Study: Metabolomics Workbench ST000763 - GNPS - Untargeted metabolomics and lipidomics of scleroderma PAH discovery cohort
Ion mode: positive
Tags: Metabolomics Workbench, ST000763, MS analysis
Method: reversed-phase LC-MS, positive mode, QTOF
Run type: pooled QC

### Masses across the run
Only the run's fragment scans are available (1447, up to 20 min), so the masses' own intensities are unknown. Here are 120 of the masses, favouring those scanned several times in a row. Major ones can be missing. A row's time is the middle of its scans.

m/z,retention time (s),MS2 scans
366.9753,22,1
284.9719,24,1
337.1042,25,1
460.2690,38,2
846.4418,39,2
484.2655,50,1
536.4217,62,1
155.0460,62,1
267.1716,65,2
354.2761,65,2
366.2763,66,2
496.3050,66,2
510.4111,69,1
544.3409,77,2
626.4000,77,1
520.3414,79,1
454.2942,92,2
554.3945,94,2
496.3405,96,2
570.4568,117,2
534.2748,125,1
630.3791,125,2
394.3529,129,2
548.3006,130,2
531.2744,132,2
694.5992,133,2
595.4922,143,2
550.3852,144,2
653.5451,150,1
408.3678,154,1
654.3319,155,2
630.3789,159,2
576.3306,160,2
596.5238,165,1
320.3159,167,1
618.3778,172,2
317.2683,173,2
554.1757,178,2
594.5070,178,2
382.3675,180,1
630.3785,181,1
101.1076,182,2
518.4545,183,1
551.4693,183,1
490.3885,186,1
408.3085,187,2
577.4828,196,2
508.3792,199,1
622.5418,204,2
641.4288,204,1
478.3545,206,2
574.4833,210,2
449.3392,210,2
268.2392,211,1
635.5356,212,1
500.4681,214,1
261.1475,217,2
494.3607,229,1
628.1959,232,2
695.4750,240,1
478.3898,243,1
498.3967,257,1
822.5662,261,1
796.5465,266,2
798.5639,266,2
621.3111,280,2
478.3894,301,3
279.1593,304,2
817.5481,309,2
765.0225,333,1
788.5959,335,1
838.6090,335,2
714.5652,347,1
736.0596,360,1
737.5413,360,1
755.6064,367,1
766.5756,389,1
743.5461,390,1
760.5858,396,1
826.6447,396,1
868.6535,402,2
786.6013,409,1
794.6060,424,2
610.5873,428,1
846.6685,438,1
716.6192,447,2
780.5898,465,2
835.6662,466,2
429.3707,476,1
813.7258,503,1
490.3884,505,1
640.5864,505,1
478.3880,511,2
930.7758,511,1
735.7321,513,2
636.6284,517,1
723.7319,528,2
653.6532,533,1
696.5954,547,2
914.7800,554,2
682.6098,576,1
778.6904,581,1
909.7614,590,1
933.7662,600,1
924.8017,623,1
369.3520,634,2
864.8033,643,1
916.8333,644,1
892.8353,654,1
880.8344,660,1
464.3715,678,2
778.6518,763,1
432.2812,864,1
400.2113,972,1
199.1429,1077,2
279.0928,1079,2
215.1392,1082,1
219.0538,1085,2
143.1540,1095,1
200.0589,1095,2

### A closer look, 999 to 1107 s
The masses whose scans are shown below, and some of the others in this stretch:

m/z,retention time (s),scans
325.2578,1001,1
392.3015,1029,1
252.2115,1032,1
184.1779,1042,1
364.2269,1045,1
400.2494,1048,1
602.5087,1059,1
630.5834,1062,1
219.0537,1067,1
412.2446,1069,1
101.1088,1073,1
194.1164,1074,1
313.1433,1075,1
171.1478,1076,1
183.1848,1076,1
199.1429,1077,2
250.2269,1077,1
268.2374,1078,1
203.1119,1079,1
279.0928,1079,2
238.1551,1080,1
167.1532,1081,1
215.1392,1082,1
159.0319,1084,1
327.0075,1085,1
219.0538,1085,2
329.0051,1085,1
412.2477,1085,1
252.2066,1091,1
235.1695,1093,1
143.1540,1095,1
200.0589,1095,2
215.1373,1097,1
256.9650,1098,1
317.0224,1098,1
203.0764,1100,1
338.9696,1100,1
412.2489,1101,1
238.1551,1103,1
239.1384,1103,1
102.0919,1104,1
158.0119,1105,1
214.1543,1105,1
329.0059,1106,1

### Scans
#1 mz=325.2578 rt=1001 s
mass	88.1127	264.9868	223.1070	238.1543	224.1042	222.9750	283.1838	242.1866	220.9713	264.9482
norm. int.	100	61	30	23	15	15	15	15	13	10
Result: Low-mass fragments fit 88.1127 C5H14N+.

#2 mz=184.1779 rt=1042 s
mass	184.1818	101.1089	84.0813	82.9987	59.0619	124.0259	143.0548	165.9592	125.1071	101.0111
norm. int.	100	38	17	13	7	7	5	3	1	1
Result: Best ion formula, uncertain: C10H22N3+.

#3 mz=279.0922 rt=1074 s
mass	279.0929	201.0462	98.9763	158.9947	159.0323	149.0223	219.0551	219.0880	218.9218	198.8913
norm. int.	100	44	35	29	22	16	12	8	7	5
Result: Likely metal adduct ion.

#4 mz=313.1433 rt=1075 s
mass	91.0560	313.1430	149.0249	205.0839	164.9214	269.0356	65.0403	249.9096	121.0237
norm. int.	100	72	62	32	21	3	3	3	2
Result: The ion is C19H21O4+. This scan alone may not settle the call. Much of the strong signal is not assigned to this ion.

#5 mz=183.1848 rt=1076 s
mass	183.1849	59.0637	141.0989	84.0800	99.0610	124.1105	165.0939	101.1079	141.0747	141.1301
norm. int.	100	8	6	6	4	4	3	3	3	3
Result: Best ion formula, uncertain: C11H23N2+. This scan alone may not settle the call.

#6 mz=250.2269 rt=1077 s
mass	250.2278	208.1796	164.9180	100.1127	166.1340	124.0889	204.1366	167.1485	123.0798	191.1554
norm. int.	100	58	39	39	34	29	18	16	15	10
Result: Mass differences fit C3H6 to 208.1796. Low-mass fragments fit 100.1127 C6H14N+.

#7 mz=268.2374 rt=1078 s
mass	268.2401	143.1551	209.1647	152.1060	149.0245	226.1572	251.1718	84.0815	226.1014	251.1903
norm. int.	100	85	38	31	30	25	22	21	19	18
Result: Mass differences fit C3H9N to 209.1647. Low-mass fragments fit 143.1551 C8H19N2+, 84.0815 C5H10N+. Possible markers: 84.0815 (lysine or pipecolate immonium).

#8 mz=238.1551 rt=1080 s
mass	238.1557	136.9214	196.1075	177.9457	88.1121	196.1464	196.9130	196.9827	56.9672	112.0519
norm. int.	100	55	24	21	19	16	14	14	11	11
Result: Best ion formula, uncertain: C12H20N3O2+. Another ion of the same compound would help confirm this.

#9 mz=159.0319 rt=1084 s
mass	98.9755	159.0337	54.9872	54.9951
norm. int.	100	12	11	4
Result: Likely inorganic or metal-containing ion.

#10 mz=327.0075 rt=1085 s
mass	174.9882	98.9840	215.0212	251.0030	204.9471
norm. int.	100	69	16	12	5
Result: The ion is C9H19Cl3O4P+. This scan alone may not settle the call.

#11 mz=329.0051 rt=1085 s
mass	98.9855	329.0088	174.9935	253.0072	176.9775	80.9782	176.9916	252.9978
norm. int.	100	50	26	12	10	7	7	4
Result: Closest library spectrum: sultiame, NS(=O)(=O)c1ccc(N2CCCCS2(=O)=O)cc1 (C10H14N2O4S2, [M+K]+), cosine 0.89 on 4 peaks; too weak to name it.

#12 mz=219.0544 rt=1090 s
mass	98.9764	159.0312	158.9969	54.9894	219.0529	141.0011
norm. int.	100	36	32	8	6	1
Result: Likely metal adduct ion.

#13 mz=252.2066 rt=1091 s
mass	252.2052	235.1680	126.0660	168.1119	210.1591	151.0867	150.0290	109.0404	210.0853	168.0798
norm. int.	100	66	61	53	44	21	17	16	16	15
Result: Mass differences fit C3H6 to 210.1591. Low-mass fragments fit 126.0660 C5H8N3O+.

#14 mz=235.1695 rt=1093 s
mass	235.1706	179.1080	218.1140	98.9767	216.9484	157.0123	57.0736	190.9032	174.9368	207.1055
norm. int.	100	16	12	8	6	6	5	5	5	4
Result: Likely formula C15H22O2 ([M+H]+, ion C15H23O2+).

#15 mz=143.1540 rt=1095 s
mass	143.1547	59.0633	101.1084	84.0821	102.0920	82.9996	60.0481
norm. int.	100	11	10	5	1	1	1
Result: Likely formula C8H18N2 ([M+H]+, ion C8H19N2+).

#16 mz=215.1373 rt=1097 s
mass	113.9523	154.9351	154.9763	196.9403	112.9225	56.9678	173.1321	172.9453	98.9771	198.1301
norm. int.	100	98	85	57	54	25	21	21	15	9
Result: Best ion formula, uncertain: C10H19N2O3+. Much of the strong signal is not assigned to this ion.

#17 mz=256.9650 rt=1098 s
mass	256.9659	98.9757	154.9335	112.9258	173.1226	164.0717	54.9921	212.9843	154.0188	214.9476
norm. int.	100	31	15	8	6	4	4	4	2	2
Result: Likely inorganic or metal-containing ion.

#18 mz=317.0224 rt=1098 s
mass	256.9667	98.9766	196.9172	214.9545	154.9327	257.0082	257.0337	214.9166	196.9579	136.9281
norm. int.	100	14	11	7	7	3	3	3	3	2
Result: Likely inorganic or metal-containing ion.

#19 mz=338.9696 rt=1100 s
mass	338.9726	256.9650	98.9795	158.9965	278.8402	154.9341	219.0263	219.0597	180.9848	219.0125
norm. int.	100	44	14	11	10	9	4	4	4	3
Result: Likely inorganic or metal-containing ion. This scan alone may not settle the call.

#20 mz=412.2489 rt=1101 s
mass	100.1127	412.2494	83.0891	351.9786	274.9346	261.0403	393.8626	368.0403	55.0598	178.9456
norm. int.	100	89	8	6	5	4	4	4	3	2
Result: Candidate ion formulas, none certain: C25H34NO4+ 0.15. Low-mass fragments fit 100.1127 C6H14N+.

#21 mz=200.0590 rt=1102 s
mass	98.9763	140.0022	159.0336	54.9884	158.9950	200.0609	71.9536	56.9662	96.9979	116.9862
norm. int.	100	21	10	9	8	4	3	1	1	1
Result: Reads as calcium adduct ion (CaC7H14NO3+).

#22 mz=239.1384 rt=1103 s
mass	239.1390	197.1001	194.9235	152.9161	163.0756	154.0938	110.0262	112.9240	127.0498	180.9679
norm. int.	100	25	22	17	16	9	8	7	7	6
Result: Low-mass fragments fit 127.0498 C5H7N2O2+.

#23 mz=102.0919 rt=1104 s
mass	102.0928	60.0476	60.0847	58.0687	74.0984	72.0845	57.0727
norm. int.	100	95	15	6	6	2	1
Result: Best ion formula, uncertain: C5H12NO+.

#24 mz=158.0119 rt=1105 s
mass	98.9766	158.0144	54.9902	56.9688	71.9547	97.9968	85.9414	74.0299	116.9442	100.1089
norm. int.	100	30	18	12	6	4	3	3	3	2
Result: Likely inorganic or metal-containing ion.

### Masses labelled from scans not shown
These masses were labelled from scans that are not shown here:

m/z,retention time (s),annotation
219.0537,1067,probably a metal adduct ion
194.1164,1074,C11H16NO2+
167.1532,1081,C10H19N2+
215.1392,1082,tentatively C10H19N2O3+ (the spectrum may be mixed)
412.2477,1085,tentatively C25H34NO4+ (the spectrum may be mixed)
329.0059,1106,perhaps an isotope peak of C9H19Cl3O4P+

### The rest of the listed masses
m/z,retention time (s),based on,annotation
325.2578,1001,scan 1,unknown
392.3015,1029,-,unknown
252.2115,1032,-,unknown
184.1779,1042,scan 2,tentatively C10H22N3+
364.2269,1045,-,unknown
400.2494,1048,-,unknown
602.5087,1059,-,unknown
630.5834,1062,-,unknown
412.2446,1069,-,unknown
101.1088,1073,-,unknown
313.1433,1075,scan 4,probably C19H21O4+ (the spectrum may be mixed)
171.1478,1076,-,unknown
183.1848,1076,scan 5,tentatively C11H23N2+
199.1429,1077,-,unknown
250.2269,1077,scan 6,unknown
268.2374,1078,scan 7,unknown
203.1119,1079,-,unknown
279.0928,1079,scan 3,probably a metal adduct ion
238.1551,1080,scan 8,tentatively C12H20N3O2+
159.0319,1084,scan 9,probably an inorganic or metal-containing ion
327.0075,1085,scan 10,probably C9H19Cl3O4P+
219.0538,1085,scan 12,probably a metal adduct ion
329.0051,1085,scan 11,unknown
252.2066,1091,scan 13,unknown
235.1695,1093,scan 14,probably C15H22O2 [M+H]+
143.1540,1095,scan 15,probably C8H18N2 [M+H]+
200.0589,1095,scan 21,probably a calcium adduct ion
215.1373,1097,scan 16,tentatively C10H19N2O3+ (the spectrum may be mixed)
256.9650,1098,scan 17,probably an inorganic or metal-containing ion
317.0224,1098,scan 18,probably an inorganic or metal-containing ion
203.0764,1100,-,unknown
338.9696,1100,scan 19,probably an inorganic or metal-containing ion
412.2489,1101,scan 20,unknown
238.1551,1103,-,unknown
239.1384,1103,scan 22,unknown
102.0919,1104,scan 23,tentatively C5H12NO+
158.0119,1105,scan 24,probably an inorganic or metal-containing ion
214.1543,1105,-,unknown